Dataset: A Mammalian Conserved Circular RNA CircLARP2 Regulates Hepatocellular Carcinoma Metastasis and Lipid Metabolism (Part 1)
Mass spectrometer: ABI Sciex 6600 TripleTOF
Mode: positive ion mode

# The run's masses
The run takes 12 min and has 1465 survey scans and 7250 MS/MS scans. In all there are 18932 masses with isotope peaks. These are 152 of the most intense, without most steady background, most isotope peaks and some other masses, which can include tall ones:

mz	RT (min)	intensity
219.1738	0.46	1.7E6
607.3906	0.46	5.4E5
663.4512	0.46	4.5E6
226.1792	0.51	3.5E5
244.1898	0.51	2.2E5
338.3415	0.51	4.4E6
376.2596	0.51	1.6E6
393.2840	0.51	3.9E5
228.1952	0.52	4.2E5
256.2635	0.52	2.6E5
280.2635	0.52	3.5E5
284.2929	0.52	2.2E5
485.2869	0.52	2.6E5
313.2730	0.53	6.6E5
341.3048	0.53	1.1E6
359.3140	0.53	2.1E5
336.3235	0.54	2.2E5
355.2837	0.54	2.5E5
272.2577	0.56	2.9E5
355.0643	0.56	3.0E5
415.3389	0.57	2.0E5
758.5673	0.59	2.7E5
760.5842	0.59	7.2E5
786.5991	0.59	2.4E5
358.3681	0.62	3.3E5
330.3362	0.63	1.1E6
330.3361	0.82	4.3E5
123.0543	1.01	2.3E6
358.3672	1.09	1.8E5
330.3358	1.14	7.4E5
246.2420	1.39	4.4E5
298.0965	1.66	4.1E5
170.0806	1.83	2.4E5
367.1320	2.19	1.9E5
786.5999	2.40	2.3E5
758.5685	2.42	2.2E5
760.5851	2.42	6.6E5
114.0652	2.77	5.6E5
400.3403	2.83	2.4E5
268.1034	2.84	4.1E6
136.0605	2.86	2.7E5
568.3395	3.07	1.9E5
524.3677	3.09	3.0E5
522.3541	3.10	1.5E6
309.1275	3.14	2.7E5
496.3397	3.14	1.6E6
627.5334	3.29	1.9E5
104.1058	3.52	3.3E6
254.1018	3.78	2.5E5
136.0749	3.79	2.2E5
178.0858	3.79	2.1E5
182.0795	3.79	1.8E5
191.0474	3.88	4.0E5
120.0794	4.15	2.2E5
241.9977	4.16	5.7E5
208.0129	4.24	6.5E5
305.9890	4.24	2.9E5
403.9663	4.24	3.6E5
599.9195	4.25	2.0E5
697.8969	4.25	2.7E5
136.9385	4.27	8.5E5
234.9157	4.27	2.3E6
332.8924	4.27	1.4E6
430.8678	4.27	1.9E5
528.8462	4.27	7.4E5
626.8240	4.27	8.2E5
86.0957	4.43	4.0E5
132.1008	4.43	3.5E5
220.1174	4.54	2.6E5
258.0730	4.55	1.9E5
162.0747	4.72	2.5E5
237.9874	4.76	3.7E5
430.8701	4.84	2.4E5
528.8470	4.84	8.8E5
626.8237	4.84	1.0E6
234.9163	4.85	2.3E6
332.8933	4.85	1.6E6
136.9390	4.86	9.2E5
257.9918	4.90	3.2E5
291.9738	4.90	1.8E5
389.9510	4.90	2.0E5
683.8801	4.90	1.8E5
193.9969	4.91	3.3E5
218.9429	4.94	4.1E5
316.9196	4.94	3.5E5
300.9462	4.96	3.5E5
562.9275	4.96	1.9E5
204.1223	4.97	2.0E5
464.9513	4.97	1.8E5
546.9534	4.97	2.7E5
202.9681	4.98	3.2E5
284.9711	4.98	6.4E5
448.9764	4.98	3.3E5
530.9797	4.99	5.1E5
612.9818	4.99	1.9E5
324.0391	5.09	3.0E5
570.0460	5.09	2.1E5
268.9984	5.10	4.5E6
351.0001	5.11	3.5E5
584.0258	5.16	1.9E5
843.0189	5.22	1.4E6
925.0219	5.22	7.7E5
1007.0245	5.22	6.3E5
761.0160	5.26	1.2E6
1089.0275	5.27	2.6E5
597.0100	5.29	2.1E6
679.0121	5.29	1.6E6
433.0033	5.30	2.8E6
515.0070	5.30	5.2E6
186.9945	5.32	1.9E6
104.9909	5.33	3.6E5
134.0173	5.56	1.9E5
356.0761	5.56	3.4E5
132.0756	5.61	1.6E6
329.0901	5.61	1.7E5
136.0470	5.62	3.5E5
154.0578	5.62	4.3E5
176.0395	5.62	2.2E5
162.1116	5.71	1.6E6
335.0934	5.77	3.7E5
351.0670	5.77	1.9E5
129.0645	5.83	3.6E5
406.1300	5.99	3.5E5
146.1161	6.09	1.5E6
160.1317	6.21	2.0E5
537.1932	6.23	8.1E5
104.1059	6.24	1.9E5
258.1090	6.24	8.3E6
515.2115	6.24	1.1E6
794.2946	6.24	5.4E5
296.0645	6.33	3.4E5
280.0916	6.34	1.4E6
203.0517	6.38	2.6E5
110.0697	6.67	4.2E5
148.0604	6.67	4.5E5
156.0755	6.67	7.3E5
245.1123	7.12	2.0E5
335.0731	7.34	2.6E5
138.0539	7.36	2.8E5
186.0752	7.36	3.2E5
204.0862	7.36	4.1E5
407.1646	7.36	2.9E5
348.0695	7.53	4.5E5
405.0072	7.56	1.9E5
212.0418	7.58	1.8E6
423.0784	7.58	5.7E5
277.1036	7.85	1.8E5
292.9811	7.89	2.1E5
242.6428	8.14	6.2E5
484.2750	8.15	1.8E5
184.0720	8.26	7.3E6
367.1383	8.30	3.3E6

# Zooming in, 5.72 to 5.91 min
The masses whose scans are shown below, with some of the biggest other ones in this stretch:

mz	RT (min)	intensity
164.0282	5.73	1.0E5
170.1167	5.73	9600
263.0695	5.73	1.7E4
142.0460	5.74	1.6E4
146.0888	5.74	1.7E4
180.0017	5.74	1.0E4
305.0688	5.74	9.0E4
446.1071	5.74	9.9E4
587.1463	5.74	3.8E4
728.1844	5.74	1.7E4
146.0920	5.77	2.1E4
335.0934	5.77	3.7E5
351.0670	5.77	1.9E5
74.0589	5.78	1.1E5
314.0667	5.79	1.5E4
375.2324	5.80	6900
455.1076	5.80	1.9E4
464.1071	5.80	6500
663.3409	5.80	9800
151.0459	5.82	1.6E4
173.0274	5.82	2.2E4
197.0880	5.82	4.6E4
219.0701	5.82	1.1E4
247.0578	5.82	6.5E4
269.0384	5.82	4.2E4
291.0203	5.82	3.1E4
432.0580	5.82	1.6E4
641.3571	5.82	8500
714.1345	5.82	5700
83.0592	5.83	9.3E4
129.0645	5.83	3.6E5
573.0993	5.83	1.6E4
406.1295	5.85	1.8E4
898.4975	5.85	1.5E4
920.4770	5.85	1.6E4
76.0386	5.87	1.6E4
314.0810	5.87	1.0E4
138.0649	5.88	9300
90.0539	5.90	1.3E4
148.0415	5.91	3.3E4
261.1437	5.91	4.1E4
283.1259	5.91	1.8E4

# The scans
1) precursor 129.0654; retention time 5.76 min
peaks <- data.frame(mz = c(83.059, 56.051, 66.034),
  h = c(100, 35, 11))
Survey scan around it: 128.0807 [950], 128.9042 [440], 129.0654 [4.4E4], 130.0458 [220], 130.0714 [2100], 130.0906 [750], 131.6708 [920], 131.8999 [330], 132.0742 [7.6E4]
Composition C5H9N2O2+; not identified further. Class: Carboxylic acids and derivatives.
Peak formulas, by exact mass:
  56.051 = C3H6N+ (loss of C2H3NO2)
  66.034 = C4H4N+ (loss of CH5NO2)
  83.059 = C4H7N2+ (loss of CH2O2)

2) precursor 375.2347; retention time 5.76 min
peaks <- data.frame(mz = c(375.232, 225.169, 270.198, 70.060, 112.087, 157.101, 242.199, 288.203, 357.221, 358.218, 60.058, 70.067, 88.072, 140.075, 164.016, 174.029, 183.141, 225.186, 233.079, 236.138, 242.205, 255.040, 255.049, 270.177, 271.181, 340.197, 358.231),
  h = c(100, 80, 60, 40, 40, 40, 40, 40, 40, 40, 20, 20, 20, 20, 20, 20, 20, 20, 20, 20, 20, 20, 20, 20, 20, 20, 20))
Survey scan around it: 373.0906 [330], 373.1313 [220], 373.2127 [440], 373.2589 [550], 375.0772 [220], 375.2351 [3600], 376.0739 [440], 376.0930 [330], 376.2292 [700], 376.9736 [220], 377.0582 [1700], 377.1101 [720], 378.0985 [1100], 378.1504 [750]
Precursor loses H2O + NH3 to 340.197. Small ions: 157.101 C12H13+. No formula scored well. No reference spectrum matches.

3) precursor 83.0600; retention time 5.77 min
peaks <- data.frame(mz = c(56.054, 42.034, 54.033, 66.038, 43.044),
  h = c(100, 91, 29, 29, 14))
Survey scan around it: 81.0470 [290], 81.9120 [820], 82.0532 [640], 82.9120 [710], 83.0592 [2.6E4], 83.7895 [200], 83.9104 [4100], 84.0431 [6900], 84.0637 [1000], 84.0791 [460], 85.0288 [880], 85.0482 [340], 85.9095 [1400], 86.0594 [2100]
Elutes with scan 1, which has this ion among its fragments, so it may be a piece broken off in the ion source. From this scan alone: Composition C4H7N2+; not identified further. Possibly formed in the source.

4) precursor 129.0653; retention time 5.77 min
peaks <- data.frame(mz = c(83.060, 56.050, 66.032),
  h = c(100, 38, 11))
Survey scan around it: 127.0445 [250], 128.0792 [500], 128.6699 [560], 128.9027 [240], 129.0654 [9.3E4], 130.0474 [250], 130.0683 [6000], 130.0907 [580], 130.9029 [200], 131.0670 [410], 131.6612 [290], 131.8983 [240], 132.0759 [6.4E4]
[M+H]+ of C5H8N2O2; best candidate, uncertain: 2-Amino-4-cyanobutanoic acid, N#CCCC(N)C(=O)O.
Candidates for C5H8N2O2 [M+H]+, with the chance of each:
  2-Amino-4-cyanobutanoic acid, N#CCCC(N)C(=O)O 68%
  1,2,3,4-tetrahydropyridazine-3-carboxylic acid, O=C(O)C1CC=CNN1 7%
  1,2,3,6-tetrahydropyrazine-2-carboxylic acid, O=C(O)C1CN=CCN1 7%
  not listed 18%
Peak formulas, by exact mass:
  56.050 = C3H6N+ (loss of C2H3NO2)
  83.060 = C4H7N2+ (loss of CH2O2)

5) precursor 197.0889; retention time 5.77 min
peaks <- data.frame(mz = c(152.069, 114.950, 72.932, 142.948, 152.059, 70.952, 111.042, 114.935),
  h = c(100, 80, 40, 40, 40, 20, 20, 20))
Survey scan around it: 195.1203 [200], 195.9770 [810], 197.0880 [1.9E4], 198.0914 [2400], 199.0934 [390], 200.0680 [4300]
Tentative composition C7H14N2NaO3+. Another ion of the same compound would help confirm this. Much of the strong signal is not assigned to this ion.

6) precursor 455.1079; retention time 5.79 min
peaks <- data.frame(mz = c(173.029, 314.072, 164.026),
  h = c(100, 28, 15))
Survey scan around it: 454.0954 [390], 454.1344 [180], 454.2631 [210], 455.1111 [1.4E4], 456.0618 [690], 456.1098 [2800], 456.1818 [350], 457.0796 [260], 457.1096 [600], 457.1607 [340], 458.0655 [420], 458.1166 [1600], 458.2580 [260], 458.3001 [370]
Tentative formulas, best first: C22H19N2O9+ 0.12; C14H23N4O11S+ 0.10. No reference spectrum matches.

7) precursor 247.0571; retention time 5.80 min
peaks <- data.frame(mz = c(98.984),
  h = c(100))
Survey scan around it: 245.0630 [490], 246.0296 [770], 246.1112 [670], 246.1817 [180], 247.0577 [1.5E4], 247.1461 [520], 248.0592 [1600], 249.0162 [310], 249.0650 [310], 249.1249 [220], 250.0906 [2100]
Likely glycero-3-phospho-(1'-glycerol), O=P(O)(OCC(O)CO)OCC(O)CO (C6H15O8P, [M+H]+).
Candidates for C6H15O8P [M+H]+, with the chance of each:
  glycero-3-phospho-(1'-glycerol), O=P(O)(OCC(O)CO)OCC(O)CO 71%
  O=P(O)(OCC(O)CO)OC(CO)CO 4%
  not listed 25%
Peak formulas, by exact mass:
  98.984 = H4O4P+

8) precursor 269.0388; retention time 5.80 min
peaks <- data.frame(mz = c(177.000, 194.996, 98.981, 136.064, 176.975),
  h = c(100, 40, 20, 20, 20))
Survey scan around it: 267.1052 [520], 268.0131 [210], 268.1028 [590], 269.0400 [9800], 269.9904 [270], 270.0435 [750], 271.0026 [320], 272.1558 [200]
Appears at about the same time as scan 7, and the two masses fit one molecule, C6H15O8P, as [M+H]+ there and [M+Na]+ here. That would make the ion C6H15NaO8P+.

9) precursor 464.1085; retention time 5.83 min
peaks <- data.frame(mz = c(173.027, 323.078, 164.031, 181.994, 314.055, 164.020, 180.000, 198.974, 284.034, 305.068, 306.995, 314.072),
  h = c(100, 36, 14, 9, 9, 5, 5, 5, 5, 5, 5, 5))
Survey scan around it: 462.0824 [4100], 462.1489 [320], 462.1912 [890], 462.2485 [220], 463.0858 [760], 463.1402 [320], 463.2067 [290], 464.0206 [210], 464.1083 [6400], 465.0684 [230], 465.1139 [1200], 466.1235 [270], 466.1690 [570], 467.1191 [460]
No formula scored well. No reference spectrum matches.

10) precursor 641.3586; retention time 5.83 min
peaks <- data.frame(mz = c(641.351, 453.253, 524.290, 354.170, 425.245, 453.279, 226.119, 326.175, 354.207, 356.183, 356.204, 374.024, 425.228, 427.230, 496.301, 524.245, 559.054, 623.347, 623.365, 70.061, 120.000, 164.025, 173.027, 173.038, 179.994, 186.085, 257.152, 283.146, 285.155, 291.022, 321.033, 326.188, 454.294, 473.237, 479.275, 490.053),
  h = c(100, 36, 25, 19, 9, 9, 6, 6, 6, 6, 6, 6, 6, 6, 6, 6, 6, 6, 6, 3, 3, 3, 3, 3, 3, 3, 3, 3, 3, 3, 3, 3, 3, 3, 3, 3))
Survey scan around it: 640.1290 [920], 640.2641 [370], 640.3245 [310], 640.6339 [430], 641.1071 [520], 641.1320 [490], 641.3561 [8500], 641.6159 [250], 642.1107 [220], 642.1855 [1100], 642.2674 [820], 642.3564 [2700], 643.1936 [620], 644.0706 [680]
Precursor loses H2O to 623.347. Tentative formulas, best first: C39H49N2O6+ 0.13. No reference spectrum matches.

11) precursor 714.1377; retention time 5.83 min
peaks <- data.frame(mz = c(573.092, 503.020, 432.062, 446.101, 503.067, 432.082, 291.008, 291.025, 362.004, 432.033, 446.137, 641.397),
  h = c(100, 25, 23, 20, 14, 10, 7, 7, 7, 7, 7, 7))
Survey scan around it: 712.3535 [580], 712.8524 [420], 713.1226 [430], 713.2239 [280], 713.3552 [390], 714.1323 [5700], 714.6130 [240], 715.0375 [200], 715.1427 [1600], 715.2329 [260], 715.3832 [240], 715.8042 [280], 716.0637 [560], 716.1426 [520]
Tentative formulas, best first: C36H29NO13P+ 0.20. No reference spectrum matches.

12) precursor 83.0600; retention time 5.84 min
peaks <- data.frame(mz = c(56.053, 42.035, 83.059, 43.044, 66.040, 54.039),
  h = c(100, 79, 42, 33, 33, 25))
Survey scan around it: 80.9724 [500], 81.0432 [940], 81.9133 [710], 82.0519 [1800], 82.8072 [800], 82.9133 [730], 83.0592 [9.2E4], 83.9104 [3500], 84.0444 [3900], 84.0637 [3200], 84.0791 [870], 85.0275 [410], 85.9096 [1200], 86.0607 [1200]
Comes out with scan 4, which has this ion among its fragments, so it may be a piece broken off in the ion source. From this scan alone: Composition C4H7N2+; not identified further. Possibly formed in the source. Much of the strong signal is not assigned to this ion.

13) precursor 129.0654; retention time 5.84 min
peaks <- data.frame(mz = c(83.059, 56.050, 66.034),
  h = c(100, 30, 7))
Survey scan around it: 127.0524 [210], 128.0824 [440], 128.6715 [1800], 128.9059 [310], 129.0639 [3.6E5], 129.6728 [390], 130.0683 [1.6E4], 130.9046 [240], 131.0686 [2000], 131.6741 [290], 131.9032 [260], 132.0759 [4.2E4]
Composition C5H9N2O2+; not identified further. Class: Carboxylic acids and derivatives.
Peak formulas, by exact mass:
  56.050 = C3H6N+ (loss of C2H3NO2)
  66.034 = C4H4N+ (loss of CH5NO2)
  83.059 = C4H7N2+ (loss of CH2O2)

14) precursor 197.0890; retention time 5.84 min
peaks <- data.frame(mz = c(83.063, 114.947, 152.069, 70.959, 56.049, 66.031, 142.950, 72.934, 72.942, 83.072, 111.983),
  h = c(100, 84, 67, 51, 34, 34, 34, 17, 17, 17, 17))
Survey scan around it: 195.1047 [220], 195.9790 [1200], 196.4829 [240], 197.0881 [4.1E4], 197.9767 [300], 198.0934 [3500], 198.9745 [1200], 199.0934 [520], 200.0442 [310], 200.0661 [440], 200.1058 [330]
Tentative composition C7H14N2NaO3+. Another ion of the same compound would help confirm this. Much of the strong signal is not assigned to this ion.

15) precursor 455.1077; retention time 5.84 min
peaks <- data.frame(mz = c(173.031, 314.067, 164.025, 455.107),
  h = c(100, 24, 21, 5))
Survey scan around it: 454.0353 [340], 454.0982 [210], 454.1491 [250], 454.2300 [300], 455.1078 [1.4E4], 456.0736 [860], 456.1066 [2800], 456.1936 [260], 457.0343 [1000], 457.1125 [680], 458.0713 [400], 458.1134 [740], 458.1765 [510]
Tentative formulas, best first: C14H23N4O11S+ 0.14; C22H19N2O9+ 0.09. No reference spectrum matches.

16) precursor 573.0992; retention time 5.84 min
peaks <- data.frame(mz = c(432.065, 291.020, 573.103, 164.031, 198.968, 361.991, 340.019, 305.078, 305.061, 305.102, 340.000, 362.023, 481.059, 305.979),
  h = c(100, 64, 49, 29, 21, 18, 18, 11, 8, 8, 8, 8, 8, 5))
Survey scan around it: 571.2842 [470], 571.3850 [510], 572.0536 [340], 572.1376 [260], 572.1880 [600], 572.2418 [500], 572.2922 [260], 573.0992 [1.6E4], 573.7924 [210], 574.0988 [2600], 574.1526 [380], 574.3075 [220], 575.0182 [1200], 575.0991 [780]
Tentative formulas, best first: C28H22NaO12+ 0.11. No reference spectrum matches.

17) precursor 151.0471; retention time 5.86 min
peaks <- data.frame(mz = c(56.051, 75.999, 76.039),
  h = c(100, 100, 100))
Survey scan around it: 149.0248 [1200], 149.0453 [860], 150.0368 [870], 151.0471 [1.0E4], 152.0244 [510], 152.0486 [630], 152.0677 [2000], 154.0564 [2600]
Appears at about the same time as scan 4, and together they fit one molecule, C5H8N2O2, as [M+H]+ there and [M+Na]+ here. That would make the ion C5H8N2NaO2+.
Peak formulas, by exact mass:
  56.051 = C3H6N+ (loss of C2H2NNaO2)
  76.039 = C2H6NO2+ (loss of C3H2NNa)

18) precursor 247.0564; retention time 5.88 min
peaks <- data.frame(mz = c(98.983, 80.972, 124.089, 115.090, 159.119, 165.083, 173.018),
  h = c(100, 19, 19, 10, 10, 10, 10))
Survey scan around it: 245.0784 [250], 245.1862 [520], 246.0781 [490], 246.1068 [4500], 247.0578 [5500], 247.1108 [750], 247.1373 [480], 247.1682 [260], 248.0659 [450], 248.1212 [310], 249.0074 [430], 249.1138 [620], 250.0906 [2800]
Composition C6H16O8P+; not identified further. A better scan would help confirm this.
Candidates for C6H15O8P [M+H]+, with the chance of each:
  glycero-3-phospho-(1'-glycerol), O=P(O)(OCC(O)CO)OCC(O)CO 18%
  O=P(O)(OCC(O)CO)OC(CO)CO 4%
  not listed 78%
Peak formulas, by exact mass:
  80.972 = H2O3P+
  98.983 = H4O4P+

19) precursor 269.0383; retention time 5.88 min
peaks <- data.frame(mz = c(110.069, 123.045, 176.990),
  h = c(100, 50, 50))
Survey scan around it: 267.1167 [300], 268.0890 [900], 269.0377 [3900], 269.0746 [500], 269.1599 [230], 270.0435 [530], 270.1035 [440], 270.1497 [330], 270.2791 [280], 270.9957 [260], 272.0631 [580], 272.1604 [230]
Comes out with scan 7, and the two masses fit one molecule, C6H15O8P, as [M+H]+ there and [M+Na]+ here. That would make the ion C6H15NaO8P+.
Peak formulas, by exact mass:
  176.990 = C3H7NaO5P+ (loss of C3H8O3)

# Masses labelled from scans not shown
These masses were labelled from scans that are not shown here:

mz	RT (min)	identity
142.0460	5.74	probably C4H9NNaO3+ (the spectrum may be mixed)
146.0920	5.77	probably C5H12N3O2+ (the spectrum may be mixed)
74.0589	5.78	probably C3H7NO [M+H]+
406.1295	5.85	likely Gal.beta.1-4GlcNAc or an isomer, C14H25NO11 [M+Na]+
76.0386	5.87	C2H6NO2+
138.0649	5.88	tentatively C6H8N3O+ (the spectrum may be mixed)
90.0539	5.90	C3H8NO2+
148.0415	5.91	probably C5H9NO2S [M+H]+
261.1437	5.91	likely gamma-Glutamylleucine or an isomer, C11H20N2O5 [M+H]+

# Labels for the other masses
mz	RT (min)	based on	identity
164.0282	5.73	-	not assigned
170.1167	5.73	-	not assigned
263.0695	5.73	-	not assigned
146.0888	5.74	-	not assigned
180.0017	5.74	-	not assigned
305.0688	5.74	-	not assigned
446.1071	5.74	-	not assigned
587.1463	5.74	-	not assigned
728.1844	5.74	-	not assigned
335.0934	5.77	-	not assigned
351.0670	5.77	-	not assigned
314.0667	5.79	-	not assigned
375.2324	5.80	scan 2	not assigned
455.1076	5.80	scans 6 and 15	not assigned
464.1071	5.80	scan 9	not assigned
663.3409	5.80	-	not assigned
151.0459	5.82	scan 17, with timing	probably [M+Na]+ of the molecule that gives 129.0645 (tentatively 2-Amino-4-cyanobutanoic acid)
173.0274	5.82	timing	probably [M+2Na-H]+ of the molecule that gives 129.0645 (tentatively 2-Amino-4-cyanobutanoic acid)
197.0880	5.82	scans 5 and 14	tentatively C7H14N2NaO3+ (the spectrum may be mixed)
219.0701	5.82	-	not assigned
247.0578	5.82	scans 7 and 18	likely glycero-3-phospho-(1'-glycerol), C6H15O8P [M+H]+
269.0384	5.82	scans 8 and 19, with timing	probably [M+Na]+ of the molecule that gives 247.0578 (likely glycero-3-phospho-(1'-glycerol))
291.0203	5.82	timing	probably [M+2Na-H]+ of the molecule that gives 247.0578 (likely glycero-3-phospho-(1'-glycerol))
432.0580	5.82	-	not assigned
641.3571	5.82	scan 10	not assigned
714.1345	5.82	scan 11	not assigned
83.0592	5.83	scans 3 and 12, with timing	C4H7N2+, probably an in-source fragment of the molecule that gives 129.0645 (tentatively 2-Amino-4-cyanobutanoic acid)
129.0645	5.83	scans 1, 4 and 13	tentatively 2-Amino-4-cyanobutanoic acid, C5H8N2O2 [M+H]+
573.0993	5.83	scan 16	not assigned
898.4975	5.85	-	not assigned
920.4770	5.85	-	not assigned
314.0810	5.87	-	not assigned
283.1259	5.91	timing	probably [M+Na]+ of the molecule that gives 261.1437 (likely gamma-Glutamylleucine or an isomer)

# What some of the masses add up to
- At 5.82 min, 3 masses probably come from one molecule, likely glycero-3-phospho-(1'-glycerol) (C6H15O8P): 247.0578 [M+H]+, 269.0384 [M+Na]+ and 291.0203 [M+2Na-H]+.
- At 5.83 min, 4 masses probably come from one molecule, tentatively 2-Amino-4-cyanobutanoic acid (C5H8N2O2): 129.0645 [M+H]+, 151.0459 [M+Na]+, 173.0274 [M+2Na-H]+ and 83.0592 fragment.
- At 5.91 min, 2 masses probably come from one molecule, likely gamma-Glutamylleucine or an isomer (C11H20N2O5): 261.1437 [M+H]+ and 283.1259 [M+Na]+.